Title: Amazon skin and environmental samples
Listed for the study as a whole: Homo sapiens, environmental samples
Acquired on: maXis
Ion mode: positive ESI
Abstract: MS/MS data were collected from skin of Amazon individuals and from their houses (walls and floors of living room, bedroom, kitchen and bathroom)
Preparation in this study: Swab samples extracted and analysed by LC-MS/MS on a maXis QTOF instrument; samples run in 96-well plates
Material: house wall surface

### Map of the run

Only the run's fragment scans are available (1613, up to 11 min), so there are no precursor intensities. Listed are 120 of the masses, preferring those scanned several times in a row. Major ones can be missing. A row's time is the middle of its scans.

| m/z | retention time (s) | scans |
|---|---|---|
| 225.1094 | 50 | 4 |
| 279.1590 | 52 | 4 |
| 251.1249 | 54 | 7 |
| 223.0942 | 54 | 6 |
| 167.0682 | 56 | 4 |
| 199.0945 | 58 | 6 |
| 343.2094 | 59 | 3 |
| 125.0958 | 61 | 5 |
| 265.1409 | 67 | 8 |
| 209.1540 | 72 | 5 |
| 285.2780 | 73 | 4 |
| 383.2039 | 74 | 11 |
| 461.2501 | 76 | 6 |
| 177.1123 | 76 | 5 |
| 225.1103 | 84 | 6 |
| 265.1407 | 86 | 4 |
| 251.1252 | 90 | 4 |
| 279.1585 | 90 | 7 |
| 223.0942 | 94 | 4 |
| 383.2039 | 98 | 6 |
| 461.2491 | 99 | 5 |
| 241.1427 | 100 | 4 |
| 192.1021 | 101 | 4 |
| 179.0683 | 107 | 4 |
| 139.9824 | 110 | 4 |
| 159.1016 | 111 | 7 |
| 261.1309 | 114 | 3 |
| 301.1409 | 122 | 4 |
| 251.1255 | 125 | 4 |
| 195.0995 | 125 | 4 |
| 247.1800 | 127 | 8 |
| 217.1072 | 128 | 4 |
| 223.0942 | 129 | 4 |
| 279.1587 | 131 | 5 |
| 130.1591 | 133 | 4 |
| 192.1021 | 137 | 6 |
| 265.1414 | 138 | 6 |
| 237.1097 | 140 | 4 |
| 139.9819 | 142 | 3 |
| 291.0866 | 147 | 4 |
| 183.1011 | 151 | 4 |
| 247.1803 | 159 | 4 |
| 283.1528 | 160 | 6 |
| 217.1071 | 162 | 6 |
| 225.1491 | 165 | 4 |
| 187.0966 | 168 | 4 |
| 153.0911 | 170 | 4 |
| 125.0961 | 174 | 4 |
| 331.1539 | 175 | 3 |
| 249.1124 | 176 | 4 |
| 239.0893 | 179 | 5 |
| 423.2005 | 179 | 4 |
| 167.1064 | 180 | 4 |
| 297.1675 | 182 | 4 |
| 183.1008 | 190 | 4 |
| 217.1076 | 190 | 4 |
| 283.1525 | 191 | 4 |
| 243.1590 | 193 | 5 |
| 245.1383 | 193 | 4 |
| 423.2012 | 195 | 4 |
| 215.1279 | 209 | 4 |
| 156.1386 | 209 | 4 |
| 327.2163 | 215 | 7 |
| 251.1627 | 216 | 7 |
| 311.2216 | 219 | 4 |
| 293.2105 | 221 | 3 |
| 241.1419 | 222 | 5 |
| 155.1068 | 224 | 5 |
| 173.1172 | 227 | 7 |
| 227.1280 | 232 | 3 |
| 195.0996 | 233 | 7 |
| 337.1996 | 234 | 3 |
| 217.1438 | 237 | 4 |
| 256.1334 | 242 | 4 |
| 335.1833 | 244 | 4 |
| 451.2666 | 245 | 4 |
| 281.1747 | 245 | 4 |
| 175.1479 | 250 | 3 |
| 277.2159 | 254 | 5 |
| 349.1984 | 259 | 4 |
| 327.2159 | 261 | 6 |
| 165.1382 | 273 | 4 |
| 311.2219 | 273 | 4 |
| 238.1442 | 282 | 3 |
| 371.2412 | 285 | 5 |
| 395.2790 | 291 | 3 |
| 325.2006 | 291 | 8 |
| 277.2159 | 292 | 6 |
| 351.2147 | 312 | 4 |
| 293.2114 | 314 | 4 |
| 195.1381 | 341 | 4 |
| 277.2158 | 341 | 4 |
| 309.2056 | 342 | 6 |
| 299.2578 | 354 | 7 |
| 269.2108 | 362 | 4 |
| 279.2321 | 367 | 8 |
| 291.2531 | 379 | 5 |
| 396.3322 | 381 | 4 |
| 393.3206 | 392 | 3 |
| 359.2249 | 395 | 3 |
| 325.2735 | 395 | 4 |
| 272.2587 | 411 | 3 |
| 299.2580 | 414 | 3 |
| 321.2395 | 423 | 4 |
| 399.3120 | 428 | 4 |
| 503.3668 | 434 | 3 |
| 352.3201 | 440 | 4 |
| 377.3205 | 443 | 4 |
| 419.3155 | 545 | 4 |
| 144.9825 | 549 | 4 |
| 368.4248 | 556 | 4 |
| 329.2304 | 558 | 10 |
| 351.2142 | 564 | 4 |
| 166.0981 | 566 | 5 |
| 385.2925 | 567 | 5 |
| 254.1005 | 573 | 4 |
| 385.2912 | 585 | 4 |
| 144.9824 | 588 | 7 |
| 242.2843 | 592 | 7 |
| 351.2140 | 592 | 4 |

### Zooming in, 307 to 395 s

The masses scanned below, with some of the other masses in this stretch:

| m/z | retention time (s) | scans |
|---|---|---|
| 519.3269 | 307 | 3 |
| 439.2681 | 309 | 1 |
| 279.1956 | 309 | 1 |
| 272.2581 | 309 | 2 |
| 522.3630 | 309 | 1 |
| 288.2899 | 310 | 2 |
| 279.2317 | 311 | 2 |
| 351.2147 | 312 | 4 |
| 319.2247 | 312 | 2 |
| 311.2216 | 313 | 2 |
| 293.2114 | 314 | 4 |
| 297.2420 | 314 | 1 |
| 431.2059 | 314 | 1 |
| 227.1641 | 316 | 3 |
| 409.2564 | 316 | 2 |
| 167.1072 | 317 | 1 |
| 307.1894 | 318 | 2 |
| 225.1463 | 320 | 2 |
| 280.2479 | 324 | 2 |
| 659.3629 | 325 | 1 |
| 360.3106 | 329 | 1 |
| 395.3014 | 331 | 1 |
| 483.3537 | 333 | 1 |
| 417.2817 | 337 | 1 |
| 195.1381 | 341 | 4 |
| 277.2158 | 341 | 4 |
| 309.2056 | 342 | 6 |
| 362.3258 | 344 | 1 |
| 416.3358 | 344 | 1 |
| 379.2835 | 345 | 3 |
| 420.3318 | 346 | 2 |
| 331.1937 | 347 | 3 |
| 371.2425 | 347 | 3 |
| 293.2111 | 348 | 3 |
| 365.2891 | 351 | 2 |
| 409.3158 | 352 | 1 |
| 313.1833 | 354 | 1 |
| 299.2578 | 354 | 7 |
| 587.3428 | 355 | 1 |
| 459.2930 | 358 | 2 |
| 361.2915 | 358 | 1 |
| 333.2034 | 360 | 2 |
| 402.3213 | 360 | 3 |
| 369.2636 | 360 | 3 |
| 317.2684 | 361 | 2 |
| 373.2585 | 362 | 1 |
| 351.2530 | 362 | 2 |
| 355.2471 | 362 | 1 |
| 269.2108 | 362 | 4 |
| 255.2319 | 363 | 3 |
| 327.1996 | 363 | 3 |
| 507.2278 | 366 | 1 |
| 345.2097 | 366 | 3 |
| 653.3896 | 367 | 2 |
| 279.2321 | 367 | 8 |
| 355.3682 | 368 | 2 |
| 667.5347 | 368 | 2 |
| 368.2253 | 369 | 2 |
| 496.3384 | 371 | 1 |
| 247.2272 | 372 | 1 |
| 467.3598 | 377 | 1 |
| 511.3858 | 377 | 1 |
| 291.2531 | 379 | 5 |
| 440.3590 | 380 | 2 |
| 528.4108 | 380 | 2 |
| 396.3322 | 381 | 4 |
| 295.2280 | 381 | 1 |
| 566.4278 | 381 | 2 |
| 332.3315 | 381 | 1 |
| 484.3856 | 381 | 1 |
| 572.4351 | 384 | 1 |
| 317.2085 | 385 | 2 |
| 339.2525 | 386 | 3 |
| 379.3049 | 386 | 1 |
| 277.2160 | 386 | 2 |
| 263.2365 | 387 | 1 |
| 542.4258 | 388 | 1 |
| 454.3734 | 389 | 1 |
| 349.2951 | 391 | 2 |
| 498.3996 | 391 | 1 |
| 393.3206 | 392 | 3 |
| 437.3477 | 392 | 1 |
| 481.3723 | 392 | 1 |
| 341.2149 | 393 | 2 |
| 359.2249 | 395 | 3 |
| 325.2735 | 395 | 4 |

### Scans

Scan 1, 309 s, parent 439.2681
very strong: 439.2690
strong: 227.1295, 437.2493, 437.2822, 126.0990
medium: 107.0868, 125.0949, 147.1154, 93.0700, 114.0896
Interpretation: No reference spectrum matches. Formula: undetermined. By mass alone: 93.0700 C7H9+.

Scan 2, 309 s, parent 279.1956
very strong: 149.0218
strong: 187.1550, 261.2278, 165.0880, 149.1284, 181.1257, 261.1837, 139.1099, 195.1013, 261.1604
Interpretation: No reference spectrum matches. Formula: undetermined. Neutral losses: H2O to 261.1837.

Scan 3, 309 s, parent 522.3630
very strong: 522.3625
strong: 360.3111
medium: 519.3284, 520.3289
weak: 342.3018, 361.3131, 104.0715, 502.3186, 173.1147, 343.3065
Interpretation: A weak lead: HexCer 20:0;O3, C26H51NO9, [M+H]+.

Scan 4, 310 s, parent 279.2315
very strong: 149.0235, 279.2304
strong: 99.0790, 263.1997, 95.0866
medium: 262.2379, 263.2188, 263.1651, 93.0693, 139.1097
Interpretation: The ion is C18H31O2+. A better scan would help confirm this. Some main peaks are unassigned, so the spectrum may be mixed.

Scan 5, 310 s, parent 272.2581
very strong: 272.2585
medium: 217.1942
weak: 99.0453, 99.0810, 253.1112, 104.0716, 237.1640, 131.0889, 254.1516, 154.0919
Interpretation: Tentative composition C16H34NO2+.

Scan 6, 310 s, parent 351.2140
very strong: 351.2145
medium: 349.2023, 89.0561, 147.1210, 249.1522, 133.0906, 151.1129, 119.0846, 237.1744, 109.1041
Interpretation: Tentative composition C18H32NaO5+. Another ion of the same compound would help confirm this.

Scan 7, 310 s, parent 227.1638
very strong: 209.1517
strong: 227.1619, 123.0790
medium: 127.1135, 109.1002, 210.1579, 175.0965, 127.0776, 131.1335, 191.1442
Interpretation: The ion is C13H23O3+. Some main peaks are unassigned, so the spectrum may be mixed.

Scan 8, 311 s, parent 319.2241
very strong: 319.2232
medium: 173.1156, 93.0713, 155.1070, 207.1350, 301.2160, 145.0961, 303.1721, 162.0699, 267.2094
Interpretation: Tentative composition C18H32NaO3+. Another ion of the same compound would help confirm this.

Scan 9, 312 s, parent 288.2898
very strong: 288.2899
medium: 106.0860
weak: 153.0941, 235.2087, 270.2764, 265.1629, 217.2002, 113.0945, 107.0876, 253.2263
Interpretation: Tentative composition C17H38NO2+.

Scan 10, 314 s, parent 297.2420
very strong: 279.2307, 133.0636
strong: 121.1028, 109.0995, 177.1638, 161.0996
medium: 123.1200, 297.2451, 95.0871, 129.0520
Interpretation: The ion is C18H33O3+. A better scan would help confirm this. Some main peaks are unassigned, so the spectrum may be mixed.

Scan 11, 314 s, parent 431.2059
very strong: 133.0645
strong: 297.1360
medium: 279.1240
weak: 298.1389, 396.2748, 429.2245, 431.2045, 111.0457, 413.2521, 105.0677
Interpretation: Tentative composition C24H31O7+. A better scan would help confirm this.
Peak assignments:
  m/z 431.2045 C24H31O7+ precursor
  m/z 279.1240 C15H19O5+
  m/z 133.0645 C9H9O+

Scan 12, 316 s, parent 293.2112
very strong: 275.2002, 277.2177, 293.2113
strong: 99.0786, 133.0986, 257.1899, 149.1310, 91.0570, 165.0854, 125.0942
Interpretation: The ion is C18H29O3+.

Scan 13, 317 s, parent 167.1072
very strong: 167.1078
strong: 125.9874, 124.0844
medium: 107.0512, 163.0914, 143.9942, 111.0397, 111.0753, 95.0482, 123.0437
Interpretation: C10H15O2+; most likely C10H14O2 as [M+H]+. No structure assigned.

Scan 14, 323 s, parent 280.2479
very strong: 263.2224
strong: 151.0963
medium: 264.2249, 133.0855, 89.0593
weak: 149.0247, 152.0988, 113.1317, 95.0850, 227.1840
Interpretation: C14H34NO4+; most likely C14H30O4 as [M+NH4]+. No structure assigned. Class: Organooxygen compounds.
Possible structures for C14H30O4 [M+NH4]+ (probability):
  2-[2-(2-octoxyethoxy)ethoxy]ethanol, CCCCCCCCOCCOCCOCCO 18%
  2-[2-[2-(6-methylheptoxy)ethoxy]ethoxy]ethanol, CC(C)CCCCCOCCOCCOCCO 5%
  2-[2-[2-(5-methylheptoxy)ethoxy]ethoxy]ethanol, CCC(C)CCCCOCCOCCOCCO 4%
  not listed 73%
Peak assignments:
  m/z 263.2224 C14H31O4+ (loss of NH3)
  m/z 151.0963 C6H15O4+
  m/z 113.1317 C8H17+

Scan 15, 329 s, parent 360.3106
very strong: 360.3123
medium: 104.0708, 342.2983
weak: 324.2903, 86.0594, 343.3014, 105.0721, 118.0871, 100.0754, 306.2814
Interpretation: The ion is C20H42NO4+.
Peak assignments:
  m/z 360.3123 C20H42NO4+ precursor
  m/z 342.2983 C20H40NO3+ (loss of H2O)
  m/z 324.2903 C20H38NO2+ (loss of 2 H2O)
  m/z 118.0871 C5H12NO2+
  m/z 104.0708 C4H10NO2+
  m/z 100.0754 C5H10NO+
  m/z 86.0594 C4H8NO+

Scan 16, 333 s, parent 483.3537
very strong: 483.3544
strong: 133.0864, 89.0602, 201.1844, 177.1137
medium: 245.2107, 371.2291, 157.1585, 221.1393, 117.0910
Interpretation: C24H51O9+; most likely C24H50O9 as [M+H]+. No structure assigned. Class: Organooxygen compounds.
Possible structures for C24H50O9 [M+H]+ (probability):
  CCCCCCCCOCCOCCOCCOCCOCCOCCOCCOCCO 27%
  not listed 73%
Peak assignments:
  m/z 483.3544 C24H51O9+ precursor
  m/z 371.2291 C16H35O9+
  m/z 245.2107 C14H29O3+
  m/z 221.1393 C10H21O5+
  m/z 201.1844 C12H25O2+
  m/z 157.1585 C10H21O+
  m/z 133.0864 C6H13O3+
  m/z 117.0910 C6H13O2+
  m/z 89.0602 C4H9O2+

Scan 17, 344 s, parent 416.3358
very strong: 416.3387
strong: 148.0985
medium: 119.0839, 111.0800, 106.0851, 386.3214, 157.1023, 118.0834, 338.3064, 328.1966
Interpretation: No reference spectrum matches. Formula: undetermined. By mass alone: 157.1023 C12H13+.

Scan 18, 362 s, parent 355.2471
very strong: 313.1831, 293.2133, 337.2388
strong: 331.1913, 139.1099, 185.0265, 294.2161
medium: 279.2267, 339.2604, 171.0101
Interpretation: Tentative composition C20H35O5+. A better scan would help confirm this. Some main peaks are unassigned, so the spectrum may be mixed.

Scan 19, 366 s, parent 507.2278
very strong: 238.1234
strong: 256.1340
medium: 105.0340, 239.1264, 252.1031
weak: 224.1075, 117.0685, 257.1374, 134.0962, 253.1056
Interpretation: Neutral formula C32H30N2O4 ([M+H]+); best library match Asperphenamate, SMILES O=C(NC(COC(=O)C(Cc1ccccc1)NC(=O)c1ccccc1)Cc1ccccc1)c1ccccc1. Isomers are not excluded.
Peak assignments:
  m/z 256.1340 C16H18NO2+
  m/z 252.1031 C16H14NO2+
  m/z 238.1234 C16H16NO+
  m/z 224.1075 C15H14NO+
  m/z 134.0962 C9H12N+
  m/z 105.0340 C7H5O+ benzoyl

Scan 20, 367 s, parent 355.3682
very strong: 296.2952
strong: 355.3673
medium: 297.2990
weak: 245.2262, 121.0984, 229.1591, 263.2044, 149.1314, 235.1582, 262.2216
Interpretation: Tentative composition C22H47N2O+.
Peak assignments:
  m/z 355.3673 C22H47N2O+ precursor
  m/z 296.2952 C19H38NO+ (loss of C3H9N)

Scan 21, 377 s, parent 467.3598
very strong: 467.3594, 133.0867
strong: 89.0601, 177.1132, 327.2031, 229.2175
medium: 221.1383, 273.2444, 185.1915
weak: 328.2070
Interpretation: C24H51O8+; most likely C24H50O8 as [M+H]+. No structure assigned. Class: Organooxygen compounds.
Peak assignments:
  m/z 467.3594 C24H51O8+ precursor
  m/z 327.2031 C14H31O8+
  m/z 229.2175 C14H29O2+
  m/z 221.1383 C10H21O5+
  m/z 177.1132 C8H17O4+
  m/z 133.0867 C6H13O3+
  m/z 89.0601 C4H9O2+

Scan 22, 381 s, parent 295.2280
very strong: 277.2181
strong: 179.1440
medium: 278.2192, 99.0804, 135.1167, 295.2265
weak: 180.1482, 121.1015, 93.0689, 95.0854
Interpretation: A weak lead: FA 18:3;O, C18H30O3, [M+H]+.

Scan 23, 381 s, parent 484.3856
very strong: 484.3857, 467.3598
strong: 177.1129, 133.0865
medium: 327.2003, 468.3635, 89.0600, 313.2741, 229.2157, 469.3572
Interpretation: Comes out with scan 21, and together they fit one molecule, C24H50O8, as [M+H]+ there and [M+NH4]+ here. [M+NH4]+ of C24H50O8; a weak lead is CCCCCCCCCCOCCOCCOCCOCCOCCOCCOCCO or something close to it. Class: Organooxygen compounds.
Peak assignments:
  m/z 484.3857 C24H54NO8+ precursor
  m/z 467.3598 C24H51O8+ (loss of NH3)
  m/z 327.2003 C14H31O8+
  m/z 229.2157 C14H29O2+
  m/z 177.1129 C8H17O4+
  m/z 133.0865 C6H13O3+
  m/z 89.0600 C4H9O2+

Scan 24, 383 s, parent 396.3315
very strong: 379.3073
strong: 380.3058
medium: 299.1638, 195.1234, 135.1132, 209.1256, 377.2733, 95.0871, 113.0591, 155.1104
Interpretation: The ion is C20H46NO6+. A better scan would help confirm this. Some main peaks are unassigned, so the spectrum may be mixed.

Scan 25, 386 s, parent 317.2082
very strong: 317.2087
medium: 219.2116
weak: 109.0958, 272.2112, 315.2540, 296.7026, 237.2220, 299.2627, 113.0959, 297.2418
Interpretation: Appears at about the same time as scan 22, and together they fit one molecule, C18H30O3, as [M+H]+ there and [M+Na]+ here. The ion is then C18H30NaO3+.

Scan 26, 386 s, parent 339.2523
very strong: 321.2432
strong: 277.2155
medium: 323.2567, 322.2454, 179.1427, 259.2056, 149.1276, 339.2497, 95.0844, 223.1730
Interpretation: The ion is C20H35O4+.
Peak assignments:
  m/z 339.2497 C20H35O4+ precursor
  m/z 321.2432 C20H33O3+ (loss of H2O)
  m/z 277.2155 C18H29O2+ (loss of C2H6O2)
  m/z 259.2056 C18H27O+
  m/z 179.1427 C12H19O+

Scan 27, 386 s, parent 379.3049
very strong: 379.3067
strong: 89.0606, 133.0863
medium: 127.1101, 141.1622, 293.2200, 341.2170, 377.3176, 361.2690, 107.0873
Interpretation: Tentative composition C20H43O6+. A better scan would help confirm this. Some main peaks are unassigned, so the spectrum may be mixed.

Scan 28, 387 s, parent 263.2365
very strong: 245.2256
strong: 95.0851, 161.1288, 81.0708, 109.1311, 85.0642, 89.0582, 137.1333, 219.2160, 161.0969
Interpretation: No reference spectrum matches. Formula: undetermined. Neutral losses: H2O to 245.2256. By mass alone: 137.1333 C10H17+, 95.0851 C7H11+, 81.0708 C6H9+.

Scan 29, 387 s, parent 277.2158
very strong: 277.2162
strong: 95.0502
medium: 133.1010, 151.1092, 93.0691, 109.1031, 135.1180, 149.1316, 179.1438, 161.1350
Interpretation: The ion is C18H29O2+.

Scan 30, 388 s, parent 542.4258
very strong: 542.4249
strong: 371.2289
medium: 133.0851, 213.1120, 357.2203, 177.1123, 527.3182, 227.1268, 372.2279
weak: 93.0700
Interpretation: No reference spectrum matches. Formula: undetermined. By mass alone: 93.0700 C7H9+.

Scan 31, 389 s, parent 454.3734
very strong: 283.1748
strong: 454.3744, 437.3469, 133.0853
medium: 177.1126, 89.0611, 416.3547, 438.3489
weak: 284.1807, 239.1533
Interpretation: Tentative composition C23H52NO7+.
Peak assignments:
  m/z 454.3744 C23H52NO7+ precursor
  m/z 437.3469 C23H49O7+ (loss of NH3)
  m/z 283.1748 C12H27O7+
  m/z 177.1126 C8H17O4+
  m/z 133.0853 C6H13O3+

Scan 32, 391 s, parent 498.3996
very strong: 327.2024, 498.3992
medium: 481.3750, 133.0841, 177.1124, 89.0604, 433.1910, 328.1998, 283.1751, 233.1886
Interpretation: Tentative composition C25H56NO8+. A better scan would help confirm this.
Peak assignments:
  m/z 498.3992 C25H56NO8+ precursor
  m/z 481.3750 C25H53O8+ (loss of NH3)
  m/z 327.2024 C14H31O8+
  m/z 283.1751 C12H27O7+
  m/z 233.1886 C16H25O+
  m/z 177.1124 C8H17O4+
  m/z 89.0604 C4H9O2+

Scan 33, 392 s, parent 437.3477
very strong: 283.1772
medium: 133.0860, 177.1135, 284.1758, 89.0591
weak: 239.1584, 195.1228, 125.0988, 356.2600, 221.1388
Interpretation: Tentative composition C23H49O7+. A better scan would help confirm this.

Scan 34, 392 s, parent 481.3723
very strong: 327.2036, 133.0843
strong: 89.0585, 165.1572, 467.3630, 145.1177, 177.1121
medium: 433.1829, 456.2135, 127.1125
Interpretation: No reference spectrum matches. Formula: undetermined. By mass alone: 127.1125 C8H15O+.

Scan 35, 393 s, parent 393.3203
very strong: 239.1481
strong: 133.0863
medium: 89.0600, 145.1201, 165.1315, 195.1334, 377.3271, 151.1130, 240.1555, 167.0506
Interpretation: The ion is C21H45O6+. A better scan would help confirm this.

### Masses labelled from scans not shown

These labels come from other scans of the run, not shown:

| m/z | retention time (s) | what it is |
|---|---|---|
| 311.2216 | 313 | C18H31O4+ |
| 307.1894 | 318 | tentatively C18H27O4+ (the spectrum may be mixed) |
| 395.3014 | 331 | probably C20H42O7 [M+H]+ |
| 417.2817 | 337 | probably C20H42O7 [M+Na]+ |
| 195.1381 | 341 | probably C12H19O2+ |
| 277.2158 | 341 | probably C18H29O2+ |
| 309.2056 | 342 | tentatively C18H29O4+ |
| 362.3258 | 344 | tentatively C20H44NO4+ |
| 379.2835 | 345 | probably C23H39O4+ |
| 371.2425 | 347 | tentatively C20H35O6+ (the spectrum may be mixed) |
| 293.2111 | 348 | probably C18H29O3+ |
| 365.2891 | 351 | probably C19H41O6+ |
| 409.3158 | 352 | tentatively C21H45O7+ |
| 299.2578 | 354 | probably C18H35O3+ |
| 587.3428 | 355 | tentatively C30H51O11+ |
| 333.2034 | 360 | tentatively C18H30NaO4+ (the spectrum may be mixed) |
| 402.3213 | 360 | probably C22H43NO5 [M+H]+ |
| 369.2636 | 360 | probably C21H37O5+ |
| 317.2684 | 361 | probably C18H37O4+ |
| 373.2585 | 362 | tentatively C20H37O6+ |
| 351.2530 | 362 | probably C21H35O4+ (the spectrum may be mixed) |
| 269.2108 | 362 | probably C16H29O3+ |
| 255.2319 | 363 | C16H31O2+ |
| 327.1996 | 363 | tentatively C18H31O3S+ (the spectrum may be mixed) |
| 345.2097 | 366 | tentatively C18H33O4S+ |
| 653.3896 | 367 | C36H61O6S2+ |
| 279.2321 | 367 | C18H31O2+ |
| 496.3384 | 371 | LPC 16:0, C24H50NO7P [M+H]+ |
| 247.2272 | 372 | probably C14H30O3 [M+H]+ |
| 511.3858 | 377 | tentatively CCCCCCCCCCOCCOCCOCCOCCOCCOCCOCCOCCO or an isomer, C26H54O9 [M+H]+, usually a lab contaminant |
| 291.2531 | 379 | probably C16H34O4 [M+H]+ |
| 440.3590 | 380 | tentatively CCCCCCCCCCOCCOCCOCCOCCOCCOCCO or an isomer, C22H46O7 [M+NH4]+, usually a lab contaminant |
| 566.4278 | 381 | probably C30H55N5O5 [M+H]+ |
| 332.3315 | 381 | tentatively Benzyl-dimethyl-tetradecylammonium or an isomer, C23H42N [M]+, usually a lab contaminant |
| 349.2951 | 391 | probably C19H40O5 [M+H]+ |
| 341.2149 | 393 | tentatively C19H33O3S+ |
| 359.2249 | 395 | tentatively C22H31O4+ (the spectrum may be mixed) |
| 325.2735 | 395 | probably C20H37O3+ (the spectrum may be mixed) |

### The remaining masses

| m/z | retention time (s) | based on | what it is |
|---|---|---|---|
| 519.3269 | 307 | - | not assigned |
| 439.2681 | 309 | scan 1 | not assigned |
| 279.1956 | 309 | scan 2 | not assigned |
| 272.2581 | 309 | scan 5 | tentatively C16H34NO2+ |
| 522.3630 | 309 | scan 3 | tentatively HexCer 20:0;O3, C26H51NO9 [M+H]+ |
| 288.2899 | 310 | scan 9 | tentatively C17H38NO2+ |
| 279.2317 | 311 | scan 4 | probably C18H31O2+ (the spectrum may be mixed) |
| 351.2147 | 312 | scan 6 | tentatively C18H32NaO5+ |
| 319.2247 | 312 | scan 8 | tentatively C18H32NaO3+ |
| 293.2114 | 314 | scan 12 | probably C18H29O3+ |
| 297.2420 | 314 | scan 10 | probably C18H33O3+ (the spectrum may be mixed) |
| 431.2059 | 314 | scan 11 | tentatively C24H31O7+ |
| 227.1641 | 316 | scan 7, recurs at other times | probably C13H23O3+ (the spectrum may be mixed) (perhaps background, or a peak's tail) |
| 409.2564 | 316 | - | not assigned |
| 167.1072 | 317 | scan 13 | probably C10H14O2 [M+H]+ |
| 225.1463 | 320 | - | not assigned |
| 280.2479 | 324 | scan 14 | probably C14H30O4 [M+NH4]+ |
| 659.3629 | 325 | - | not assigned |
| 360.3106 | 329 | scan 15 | C20H42NO4+ |
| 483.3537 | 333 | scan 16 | probably C24H50O9 [M+H]+ |
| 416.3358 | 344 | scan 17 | not assigned |
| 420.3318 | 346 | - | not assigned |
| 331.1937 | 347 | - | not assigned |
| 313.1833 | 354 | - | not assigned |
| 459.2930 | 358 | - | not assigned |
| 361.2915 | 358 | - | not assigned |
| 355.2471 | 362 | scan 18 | tentatively C20H35O5+ (the spectrum may be mixed) |
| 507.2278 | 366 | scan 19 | putatively Asperphenamate, C32H30N2O4 [M+H]+ |
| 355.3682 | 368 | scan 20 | tentatively C22H47N2O+ |
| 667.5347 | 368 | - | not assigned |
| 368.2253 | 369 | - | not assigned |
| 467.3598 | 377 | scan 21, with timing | probably [M+H]+ of the molecule that gives 484.3856 (tentatively CCCCCCCCCCOCCOCCOCCOCCOCCOCCOCCO or an isomer), usually a lab contaminant |
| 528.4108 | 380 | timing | probably [M+NH4]+ of the molecule that gives 511.3858 (tentatively CCCCCCCCCCOCCOCCOCCOCCOCCOCCOCCOCCO or an isomer), usually a lab contaminant |
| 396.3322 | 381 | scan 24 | probably C20H46NO6+ (the spectrum may be mixed), in a PEG-type series, so probably a contaminant |
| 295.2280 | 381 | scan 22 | tentatively FA 18:3;O, C18H30O3 [M+H]+ |
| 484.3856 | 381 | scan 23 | tentatively CCCCCCCCCCOCCOCCOCCOCCOCCOCCOCCO or an isomer, C24H50O8 [M+NH4]+, usually a lab contaminant |
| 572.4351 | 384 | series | probably a PEG-type polymer or detergent, in a series with steps of C2H4O |
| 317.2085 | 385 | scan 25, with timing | probably [M+Na]+ of the molecule that gives 295.2280 (tentatively FA 18:3;O) |
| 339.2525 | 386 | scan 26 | C20H35O4+ |
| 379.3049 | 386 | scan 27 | tentatively C20H43O6+ (the spectrum may be mixed) |
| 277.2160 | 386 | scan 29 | probably C18H29O2+ |
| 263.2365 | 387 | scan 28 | not assigned |
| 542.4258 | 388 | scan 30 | not assigned |
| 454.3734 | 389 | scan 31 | tentatively C23H52NO7+ |
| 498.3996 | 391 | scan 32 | tentatively C25H56NO8+ |
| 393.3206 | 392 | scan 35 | probably C21H45O6+ |
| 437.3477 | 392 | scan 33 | tentatively C23H49O7+ |
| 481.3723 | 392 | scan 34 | not assigned |

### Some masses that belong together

- At 377 s, 2 masses probably come from one molecule, tentatively CCCCCCCCCCOCCOCCOCCOCCOCCOCCOCCOCCO or an isomer (C26H54O9), usually a lab contaminant: 511.3858 [M+H]+ and 528.4108 [M+NH4]+.
- At 381 s, 2 masses probably come from one molecule, tentatively FA 18:3;O (C18H30O3): 295.2280 [M+H]+ and 317.2085 [M+Na]+.
- At 381 s, 2 masses probably come from one molecule, tentatively CCCCCCCCCCOCCOCCOCCOCCOCCOCCOCCO or an isomer (C24H50O8), usually a lab contaminant: 484.3856 [M+NH4]+ and 467.3598 [M+H]+.